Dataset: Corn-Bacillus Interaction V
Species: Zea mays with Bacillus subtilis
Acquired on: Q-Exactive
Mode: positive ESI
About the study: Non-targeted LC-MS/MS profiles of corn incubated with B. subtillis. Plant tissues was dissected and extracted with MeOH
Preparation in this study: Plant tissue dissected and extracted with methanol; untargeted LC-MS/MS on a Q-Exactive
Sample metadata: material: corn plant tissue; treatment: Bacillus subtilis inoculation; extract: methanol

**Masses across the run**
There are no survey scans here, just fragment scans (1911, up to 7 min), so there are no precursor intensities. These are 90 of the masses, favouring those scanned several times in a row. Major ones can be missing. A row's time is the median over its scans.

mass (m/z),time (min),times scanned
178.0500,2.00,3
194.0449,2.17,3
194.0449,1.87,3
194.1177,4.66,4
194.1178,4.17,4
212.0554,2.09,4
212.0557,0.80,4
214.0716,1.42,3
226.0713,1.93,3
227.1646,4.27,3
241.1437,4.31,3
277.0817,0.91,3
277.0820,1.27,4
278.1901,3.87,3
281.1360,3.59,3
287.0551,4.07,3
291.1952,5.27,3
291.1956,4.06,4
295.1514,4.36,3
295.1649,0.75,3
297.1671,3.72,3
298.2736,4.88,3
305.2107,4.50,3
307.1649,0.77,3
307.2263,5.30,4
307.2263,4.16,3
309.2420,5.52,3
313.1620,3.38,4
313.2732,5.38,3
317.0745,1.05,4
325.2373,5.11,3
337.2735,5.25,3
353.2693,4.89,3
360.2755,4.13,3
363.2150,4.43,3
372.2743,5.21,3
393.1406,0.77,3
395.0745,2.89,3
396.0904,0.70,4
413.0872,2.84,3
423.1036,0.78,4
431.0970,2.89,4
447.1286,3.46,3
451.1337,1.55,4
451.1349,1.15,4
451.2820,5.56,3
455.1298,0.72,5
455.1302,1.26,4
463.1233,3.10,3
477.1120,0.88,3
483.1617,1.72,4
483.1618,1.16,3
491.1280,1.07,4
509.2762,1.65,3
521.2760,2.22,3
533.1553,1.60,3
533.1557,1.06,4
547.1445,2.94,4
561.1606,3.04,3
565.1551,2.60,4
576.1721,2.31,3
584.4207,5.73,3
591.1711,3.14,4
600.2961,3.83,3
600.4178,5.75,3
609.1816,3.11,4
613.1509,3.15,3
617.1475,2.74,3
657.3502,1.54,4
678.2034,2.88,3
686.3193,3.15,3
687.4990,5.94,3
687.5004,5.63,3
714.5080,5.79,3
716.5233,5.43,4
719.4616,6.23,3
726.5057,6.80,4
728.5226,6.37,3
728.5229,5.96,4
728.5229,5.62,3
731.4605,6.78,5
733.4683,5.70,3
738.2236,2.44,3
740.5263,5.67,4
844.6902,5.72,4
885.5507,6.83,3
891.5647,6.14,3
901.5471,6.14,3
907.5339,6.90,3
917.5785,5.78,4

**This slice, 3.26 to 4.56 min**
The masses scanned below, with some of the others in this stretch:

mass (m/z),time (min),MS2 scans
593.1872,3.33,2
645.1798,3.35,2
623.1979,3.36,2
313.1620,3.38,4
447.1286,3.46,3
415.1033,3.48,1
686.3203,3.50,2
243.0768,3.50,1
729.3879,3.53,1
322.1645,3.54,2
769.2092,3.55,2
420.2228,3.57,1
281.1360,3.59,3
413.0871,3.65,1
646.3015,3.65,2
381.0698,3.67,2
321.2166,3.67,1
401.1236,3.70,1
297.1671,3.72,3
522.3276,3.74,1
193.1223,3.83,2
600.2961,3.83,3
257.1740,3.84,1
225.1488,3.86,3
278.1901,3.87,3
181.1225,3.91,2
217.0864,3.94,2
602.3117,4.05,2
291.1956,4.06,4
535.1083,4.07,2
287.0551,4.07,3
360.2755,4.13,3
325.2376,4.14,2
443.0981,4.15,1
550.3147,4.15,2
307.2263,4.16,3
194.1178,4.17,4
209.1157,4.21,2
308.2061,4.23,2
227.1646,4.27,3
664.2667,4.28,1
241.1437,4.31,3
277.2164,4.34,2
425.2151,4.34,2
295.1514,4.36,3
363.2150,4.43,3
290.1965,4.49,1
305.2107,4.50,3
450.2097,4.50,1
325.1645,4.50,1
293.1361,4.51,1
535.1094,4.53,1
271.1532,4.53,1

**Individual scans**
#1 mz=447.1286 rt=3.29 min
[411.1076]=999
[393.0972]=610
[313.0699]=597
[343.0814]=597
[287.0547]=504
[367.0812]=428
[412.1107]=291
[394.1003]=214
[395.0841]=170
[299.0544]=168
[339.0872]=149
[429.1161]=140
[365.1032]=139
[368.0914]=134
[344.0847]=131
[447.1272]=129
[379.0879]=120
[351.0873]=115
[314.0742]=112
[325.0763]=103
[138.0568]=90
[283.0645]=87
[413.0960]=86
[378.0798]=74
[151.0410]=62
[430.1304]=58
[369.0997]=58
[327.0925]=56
Tentatively COc1cc(-c2cc(=O)c3c(O)c(C4OC(C)C(O)C(O)C4O)c(O)cc3o2)ccc1O or a related isomer (C22H22O10, [M+H]+). Confidence 0.52.
Peak assignments: 287.0547 C15H11O6+; 299.0544 C16H11O6+; 313.0699 C17H13O6+; 339.0872 C19H15O6+; 343.0814 C18H15O7+; 351.0873 C20H15O6+; 365.1032 C21H17O6+; 367.0812 C20H15O7+; 393.0972 C22H17O7+ (3 H2O lost); 411.1076 C22H19O8+ (2 H2O lost); 447.1272 C22H23O10+ precursor

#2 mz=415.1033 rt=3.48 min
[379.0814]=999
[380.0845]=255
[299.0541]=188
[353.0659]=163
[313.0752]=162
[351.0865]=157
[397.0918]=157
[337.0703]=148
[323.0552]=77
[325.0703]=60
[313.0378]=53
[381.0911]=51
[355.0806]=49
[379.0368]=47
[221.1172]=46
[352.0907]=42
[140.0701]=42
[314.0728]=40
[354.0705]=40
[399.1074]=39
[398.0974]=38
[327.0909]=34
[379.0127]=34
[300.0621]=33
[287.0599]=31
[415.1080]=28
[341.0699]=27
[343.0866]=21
The ion is C21H19O9+. Confidence 0.95.
Peak assignments: 299.0541 C16H11O6+; 323.0552 C18H11O6+ (C3H8O3 lost); 325.0703 C18H13O6+ (C3H6O3 lost); 337.0703 C19H13O6+ (C2H6O3 lost); 351.0865 C20H15O6+ (CH2O2 + H2O lost); 353.0659 C19H13O7+ (C2H6O2 lost); 355.0806 C19H15O7+ (C2H4O2 lost); 379.0814 C21H15O7+ (2 H2O lost); 397.0918 C21H17O8+ (H2O lost)

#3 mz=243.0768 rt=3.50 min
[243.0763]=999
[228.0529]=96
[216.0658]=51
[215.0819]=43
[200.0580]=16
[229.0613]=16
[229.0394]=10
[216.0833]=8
Tentative composition C13H11N2O3+. Confidence 0.58.
Peak assignments: 200.0580 C11H8N2O2+•; 215.0819 C12H11N2O2+ (CO lost); 216.0658 C12H10NO3+ (HCN lost); 228.0529 C12H8N2O3+•; 229.0613 C12H9N2O3+ (CH2 lost); 243.0763 C13H11N2O3+ precursor

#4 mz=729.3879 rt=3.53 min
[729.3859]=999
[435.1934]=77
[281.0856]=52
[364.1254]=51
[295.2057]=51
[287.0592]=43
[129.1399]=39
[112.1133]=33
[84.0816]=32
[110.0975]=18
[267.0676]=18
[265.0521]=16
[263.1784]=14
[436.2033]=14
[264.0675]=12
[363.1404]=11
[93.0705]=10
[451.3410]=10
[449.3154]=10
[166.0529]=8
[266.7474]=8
By mass alone: 93.0705 C7H9+, 84.0816 C5H10N+. Possible markers: 84.0816 (lysine or pipecolate immonium). No confident formula. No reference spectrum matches.

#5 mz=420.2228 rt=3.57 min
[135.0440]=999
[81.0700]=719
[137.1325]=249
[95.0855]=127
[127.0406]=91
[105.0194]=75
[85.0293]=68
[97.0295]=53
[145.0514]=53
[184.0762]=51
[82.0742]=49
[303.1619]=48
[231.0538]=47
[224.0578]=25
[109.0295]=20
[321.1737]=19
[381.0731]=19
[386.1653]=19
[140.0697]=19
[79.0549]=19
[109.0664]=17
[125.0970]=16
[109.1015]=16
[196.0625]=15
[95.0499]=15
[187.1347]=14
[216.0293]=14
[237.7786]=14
Ion C19H34NO9+, likely [M+NH4]+ of C19H30O9; structure open. Confidence 0.89.
Structure candidates for C19H30O9 [M+NH4]+, most likely first: C=CC(C)(CCC=C(C)C)OC1OC(COC(=O)CC(=O)O)C(O)C(O)C1O, p=0.44; CC(C)=CCCC(C)=CCOC1OC(COC(=O)CC(=O)O)C(O)C(O)C1O, p=0.33; not listed, p=0.23
Peak assignments: 81.0700 C6H9+; 85.0293 C4H5O2+; 95.0855 C7H11+; 97.0295 C5H5O2+; 135.0440 C8H7O2+; 137.1325 C10H17+; 184.0762 C12H10NO+

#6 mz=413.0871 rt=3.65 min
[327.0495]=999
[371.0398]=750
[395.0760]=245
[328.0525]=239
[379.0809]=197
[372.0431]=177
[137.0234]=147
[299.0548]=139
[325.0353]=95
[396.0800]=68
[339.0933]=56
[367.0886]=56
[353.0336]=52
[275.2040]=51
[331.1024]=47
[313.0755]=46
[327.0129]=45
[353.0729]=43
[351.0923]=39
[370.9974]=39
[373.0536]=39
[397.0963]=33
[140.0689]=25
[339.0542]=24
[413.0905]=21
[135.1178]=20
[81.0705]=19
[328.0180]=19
The ion is C21H17O9+. Confidence 0.95.
Peak assignments: 137.0234 C7H5O3+; 299.0548 C16H11O6+; 325.0353 C17H9O7+ (C4H8O2 lost); 327.0495 C17H11O7+ (C4H6O2 lost); 371.0398 C18H11O9+ (C3H6 lost); 395.0760 C21H15O8+ (H2O lost); 413.0905 C21H17O9+ precursor

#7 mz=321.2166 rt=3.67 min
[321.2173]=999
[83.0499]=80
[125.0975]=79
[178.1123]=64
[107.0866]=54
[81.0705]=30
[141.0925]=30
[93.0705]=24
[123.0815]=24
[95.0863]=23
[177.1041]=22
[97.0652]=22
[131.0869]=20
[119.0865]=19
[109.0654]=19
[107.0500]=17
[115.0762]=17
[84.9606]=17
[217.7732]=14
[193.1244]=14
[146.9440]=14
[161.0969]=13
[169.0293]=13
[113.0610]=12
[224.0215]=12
By mass alone: 109.0654 C7H9O+, 97.0652 C6H9O+, 95.0863 C7H11+, 93.0705 C7H9+, 83.0499 C5H7O+, 81.0705 C6H9+. No confident formula. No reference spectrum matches.

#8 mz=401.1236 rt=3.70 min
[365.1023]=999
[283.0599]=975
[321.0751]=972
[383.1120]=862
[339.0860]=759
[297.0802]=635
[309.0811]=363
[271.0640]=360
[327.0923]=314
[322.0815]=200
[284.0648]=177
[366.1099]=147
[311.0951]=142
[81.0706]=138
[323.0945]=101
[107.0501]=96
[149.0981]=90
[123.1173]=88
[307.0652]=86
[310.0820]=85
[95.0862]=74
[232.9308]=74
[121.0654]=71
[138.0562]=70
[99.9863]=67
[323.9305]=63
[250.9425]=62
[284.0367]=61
Ion C21H21O8+, likely [M+H]+ of C21H20O8; structure open. Confidence 0.97. Class: Flavonoids.
Structure candidates for C21H20O8 [M+H]+, most likely first: Torosaflavone A, CC1OC(c2c(O)cc3oc(-c4ccc(O)cc4)cc(=O)c3c2O)CC(O)C1O, p=0.06; 7-De-O-methylaciculatin, CC1OC(c2c(O)cc(O)c3c(=O)cc(-c4ccc(O)cc4)oc23)CC(O)C1O, p=0.04; not listed, p=0.90
Peak assignments: 81.0706 C6H9+; 95.0862 C7H11+; 107.0501 C7H7O+; 121.0654 C8H9O+; 123.1173 C9H15+; 283.0599 C16H11O5+; 321.0751 C19H13O5+; 339.0860 C19H15O6+ (C2H6O2 lost); 365.1023 C21H17O6+ (2 H2O lost); 366.1099 C21H18O6+•; 383.1120 C21H19O7+ (H2O lost)

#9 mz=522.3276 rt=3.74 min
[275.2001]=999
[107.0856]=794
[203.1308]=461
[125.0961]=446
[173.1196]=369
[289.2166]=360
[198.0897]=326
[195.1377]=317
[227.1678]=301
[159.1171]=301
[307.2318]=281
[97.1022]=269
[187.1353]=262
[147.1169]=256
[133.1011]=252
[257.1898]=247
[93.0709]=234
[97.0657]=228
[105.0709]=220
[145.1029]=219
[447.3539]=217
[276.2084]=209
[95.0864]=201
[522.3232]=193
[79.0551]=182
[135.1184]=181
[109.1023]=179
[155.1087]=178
The ion is C25H48NO10+. Confidence 0.93.
Peak assignments: 79.0551 C6H7+; 93.0709 C7H9+; 95.0864 C7H11+; 97.0657 C6H9O+; 97.1022 C7H13+; 105.0709 C8H9+; 107.0856 C8H11+; 125.0961 C8H13O+; 133.1011 C10H13+; 147.1169 C11H15+; 159.1171 C12H15+; 173.1196 C12H15N+•; 187.1353 C13H17N+•; 195.1377 C12H19O2+; 198.0897 C10H14O4+•; 203.1308 C13H17NO+•; 227.1678 C16H21N+•; 257.1898 C18H25O+; 275.2001 C18H27O2+; 276.2084 C18H28O2+•; 522.3232 C25H48NO10+ precursor

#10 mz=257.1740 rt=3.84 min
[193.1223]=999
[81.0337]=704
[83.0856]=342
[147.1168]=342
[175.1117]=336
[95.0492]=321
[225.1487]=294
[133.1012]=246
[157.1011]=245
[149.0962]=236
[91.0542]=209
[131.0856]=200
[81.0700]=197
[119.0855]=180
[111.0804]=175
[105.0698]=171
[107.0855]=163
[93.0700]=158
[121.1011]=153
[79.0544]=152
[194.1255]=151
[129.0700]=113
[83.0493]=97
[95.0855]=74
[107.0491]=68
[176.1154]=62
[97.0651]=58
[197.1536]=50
Ion C14H25O4+, likely [M+H]+ of C14H24O4; structure open. Confidence 0.91.
Peak assignments: 79.0544 C6H7+; 81.0337 C5H5O+; 81.0700 C6H9+; 83.0493 C5H7O+; 83.0856 C6H11+; 91.0542 C7H7+; 93.0700 C7H9+; 95.0492 C6H7O+; 95.0855 C7H11+; 97.0651 C6H9O+; 105.0698 C8H9+; 107.0491 C7H7O+; 107.0855 C8H11+; 111.0804 C7H11O+; 119.0855 C9H11+; 121.1011 C9H13+; 129.0700 C10H9+; 131.0856 C10H11+; 133.1012 C10H13+; 147.1168 C11H15+; 157.1011 C12H13+; 175.1117 C12H15O+; 193.1223 C12H17O2+; 197.1536 C12H21O2+ (C2H4O2 lost); 225.1487 C13H21O3+ (CH4O lost)

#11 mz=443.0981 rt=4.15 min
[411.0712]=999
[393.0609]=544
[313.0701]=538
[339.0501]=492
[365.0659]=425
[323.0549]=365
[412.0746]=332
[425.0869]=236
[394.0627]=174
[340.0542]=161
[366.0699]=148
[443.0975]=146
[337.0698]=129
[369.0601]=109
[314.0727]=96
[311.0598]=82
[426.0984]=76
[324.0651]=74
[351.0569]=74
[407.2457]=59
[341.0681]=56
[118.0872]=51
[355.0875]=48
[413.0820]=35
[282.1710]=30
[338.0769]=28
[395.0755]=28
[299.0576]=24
Ion C22H19O10+, likely [M+H]+ of C22H18O10; structure open. Confidence 0.92.
Peak assignments: 313.0701 C17H13O6+; 323.0549 C18H11O6+; 337.0698 C19H13O6+; 339.0501 C18H11O7+; 365.0659 C20H13O7+ (C2H6O3 lost); 369.0601 C19H13O8+ (C3H6O2 lost); 393.0609 C21H13O8+; 411.0712 C21H15O9+ (CH4O lost); 425.0869 C22H17O9+ (H2O lost); 443.0975 C22H19O10+ precursor

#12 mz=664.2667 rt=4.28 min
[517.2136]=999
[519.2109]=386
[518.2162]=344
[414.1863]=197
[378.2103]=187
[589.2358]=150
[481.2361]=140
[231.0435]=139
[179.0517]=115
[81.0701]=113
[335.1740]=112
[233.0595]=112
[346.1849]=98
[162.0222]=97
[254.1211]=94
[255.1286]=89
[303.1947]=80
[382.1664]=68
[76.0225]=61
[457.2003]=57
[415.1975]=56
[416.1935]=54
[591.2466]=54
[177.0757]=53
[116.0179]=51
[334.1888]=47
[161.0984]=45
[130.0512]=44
Precursor loses C2H5NO2 to 589.2358. By mass alone: 81.0701 C6H9+. No confident formula. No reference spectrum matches.

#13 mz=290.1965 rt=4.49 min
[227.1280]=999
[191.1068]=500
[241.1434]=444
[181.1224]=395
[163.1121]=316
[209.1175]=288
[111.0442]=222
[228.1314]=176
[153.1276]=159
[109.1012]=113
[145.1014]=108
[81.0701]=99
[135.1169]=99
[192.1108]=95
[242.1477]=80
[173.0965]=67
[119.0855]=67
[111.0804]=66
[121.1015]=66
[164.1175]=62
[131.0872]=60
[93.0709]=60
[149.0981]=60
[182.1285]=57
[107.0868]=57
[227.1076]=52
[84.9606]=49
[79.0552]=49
Ion C14H28NO5+, likely [M+NH4]+ of C14H24O5; structure open. Confidence 0.97.
Peak assignments: 79.0552 C6H7+; 81.0701 C6H9+; 93.0709 C7H9+; 109.1012 C8H13+; 111.0442 C6H7O2+; 111.0804 C7H11O+; 119.0855 C9H11+; 121.1015 C9H13+; 135.1169 C10H15+; 145.1014 C11H13+; 153.1276 C10H17O+; 163.1121 C11H15O+; 173.0965 C12H13O+; 181.1224 C11H17O2+; 191.1068 C12H15O2+; 209.1175 C12H17O3+; 227.1280 C12H19O4+; 241.1434 C13H21O4+

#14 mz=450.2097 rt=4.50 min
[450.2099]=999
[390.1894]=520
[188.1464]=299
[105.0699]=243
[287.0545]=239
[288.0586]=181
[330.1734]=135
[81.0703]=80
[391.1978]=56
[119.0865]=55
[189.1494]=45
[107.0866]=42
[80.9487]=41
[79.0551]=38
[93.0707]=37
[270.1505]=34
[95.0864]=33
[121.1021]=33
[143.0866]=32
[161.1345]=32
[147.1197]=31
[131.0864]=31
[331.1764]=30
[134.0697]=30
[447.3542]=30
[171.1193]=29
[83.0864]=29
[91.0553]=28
Precursor loses C2H4O2 to 390.1894. By mass alone: 105.0699 C8H9+, 93.0707 C7H9+, 81.0703 C6H9+. No confident formula. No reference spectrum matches.

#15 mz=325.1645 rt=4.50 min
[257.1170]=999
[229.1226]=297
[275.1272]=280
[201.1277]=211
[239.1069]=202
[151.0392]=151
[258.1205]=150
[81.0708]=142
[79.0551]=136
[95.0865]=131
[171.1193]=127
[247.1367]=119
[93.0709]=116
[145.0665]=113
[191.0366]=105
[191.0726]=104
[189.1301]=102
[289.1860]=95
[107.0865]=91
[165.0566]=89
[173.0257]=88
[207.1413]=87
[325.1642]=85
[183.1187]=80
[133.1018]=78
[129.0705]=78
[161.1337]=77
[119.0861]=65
Ion C17H25O6+, likely [M+H]+ of C17H24O6; structure open. Confidence 0.85.
Peak assignments: 79.0551 C6H7+; 81.0708 C6H9+; 95.0865 C7H11+; 107.0865 C8H11+; 119.0861 C9H11+; 129.0705 C10H9+; 133.1018 C10H13+; 151.0392 C8H7O3+; 201.1277 C14H17O+; 229.1226 C15H17O2+; 239.1069 C16H15O2+; 257.1170 C16H17O3+; 275.1272 C16H19O4+; 325.1642 C17H25O6+ precursor

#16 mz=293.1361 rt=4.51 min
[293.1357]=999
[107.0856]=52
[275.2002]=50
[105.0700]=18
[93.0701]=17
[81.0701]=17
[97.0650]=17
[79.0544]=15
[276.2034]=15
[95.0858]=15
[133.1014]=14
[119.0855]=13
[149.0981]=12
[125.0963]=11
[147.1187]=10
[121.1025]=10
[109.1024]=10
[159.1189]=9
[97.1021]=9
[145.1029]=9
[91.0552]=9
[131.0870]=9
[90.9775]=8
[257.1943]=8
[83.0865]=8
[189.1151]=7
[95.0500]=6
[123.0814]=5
The ion is C14H22NaO5+. Another ion of the same compound would help confirm this. Confidence 0.98.
Peak assignments: 79.0544 C6H7+; 81.0701 C6H9+; 83.0865 C6H11+; 91.0552 C7H7+; 93.0701 C7H9+; 95.0500 C6H7O+; 95.0858 C7H11+; 97.0650 C6H9O+; 97.1021 C7H13+; 105.0700 C8H9+; 107.0856 C8H11+; 119.0855 C9H11+; 123.0814 C8H11O+; 125.0963 C8H13O+; 133.1014 C10H13+; 293.1357 C14H22NaO5+ precursor

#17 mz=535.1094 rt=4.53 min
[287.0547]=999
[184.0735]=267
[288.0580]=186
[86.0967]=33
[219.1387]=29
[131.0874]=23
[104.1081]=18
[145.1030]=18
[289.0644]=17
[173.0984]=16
The ion is C24H23O14+. Confidence 1.00.
Peak assignments: 287.0547 C15H11O6+

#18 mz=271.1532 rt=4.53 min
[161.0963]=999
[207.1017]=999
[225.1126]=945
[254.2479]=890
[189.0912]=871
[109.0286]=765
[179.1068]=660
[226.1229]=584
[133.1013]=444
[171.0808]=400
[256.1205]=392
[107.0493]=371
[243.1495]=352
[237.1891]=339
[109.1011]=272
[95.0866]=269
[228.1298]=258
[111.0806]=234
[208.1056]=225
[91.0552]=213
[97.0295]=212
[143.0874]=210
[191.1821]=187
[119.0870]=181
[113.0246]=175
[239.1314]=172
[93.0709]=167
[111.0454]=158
Precursor loses C2H6O to 225.1126, C6H10O5 to 109.1011. By mass alone: 133.1013 C10H13+, 111.0806 C7H11O+, 109.1011 C8H13+, 109.0286 C6H5O2+, 107.0493 C7H7O+. No confident formula. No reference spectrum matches.

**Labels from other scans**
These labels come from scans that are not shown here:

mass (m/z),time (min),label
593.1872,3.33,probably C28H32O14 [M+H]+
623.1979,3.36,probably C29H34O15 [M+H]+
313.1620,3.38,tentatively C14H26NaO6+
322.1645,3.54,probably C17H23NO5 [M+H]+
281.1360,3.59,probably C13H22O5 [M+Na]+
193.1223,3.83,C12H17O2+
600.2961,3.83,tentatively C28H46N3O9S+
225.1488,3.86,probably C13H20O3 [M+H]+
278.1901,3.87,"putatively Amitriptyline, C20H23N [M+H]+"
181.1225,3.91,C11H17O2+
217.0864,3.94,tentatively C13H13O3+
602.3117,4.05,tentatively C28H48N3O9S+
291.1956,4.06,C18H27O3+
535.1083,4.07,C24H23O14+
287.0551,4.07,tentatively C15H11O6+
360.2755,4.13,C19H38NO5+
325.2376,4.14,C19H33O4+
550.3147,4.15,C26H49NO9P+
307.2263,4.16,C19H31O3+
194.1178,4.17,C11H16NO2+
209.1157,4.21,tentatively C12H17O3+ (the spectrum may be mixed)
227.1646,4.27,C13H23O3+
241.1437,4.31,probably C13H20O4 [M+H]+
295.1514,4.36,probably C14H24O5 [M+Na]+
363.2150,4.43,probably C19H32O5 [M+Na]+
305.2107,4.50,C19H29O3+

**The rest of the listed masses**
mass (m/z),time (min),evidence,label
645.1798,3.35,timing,probably [M+Na]+ of the molecule that gives 623.1979 (C29H34O15)
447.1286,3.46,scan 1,"tentatively COc1cc(-c2cc(=O)c3c(O)c(C4OC(C)C(O)C(O)C4O)c(O)cc3o2)ccc1O or an isomer, C22H22O10 [M+H]+"
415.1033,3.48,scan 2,C21H19O9+
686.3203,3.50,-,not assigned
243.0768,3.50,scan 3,tentatively C13H11N2O3+
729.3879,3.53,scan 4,not assigned
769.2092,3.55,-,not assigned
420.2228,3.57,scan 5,probably C19H30O9 [M+NH4]+
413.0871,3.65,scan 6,C21H17O9+
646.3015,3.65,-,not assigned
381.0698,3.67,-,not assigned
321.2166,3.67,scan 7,not assigned
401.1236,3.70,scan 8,probably C21H20O8 [M+H]+
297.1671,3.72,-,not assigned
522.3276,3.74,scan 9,C25H48NO10+
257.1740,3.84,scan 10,probably C14H24O4 [M+H]+
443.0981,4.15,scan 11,probably C22H18O10 [M+H]+
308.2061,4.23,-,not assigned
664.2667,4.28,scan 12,not assigned
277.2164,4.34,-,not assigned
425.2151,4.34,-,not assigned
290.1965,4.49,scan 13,probably C14H24O5 [M+NH4]+
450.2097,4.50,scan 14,not assigned
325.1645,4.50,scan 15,probably C17H24O6 [M+H]+
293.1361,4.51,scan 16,probably C14H22NaO5+
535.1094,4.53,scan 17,C24H23O14+
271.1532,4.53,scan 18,not assigned

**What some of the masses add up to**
- At 3.36 min, 2 masses probably come from one molecule, C29H34O15: 623.1979 [M+H]+ and 645.1798 [M+Na]+.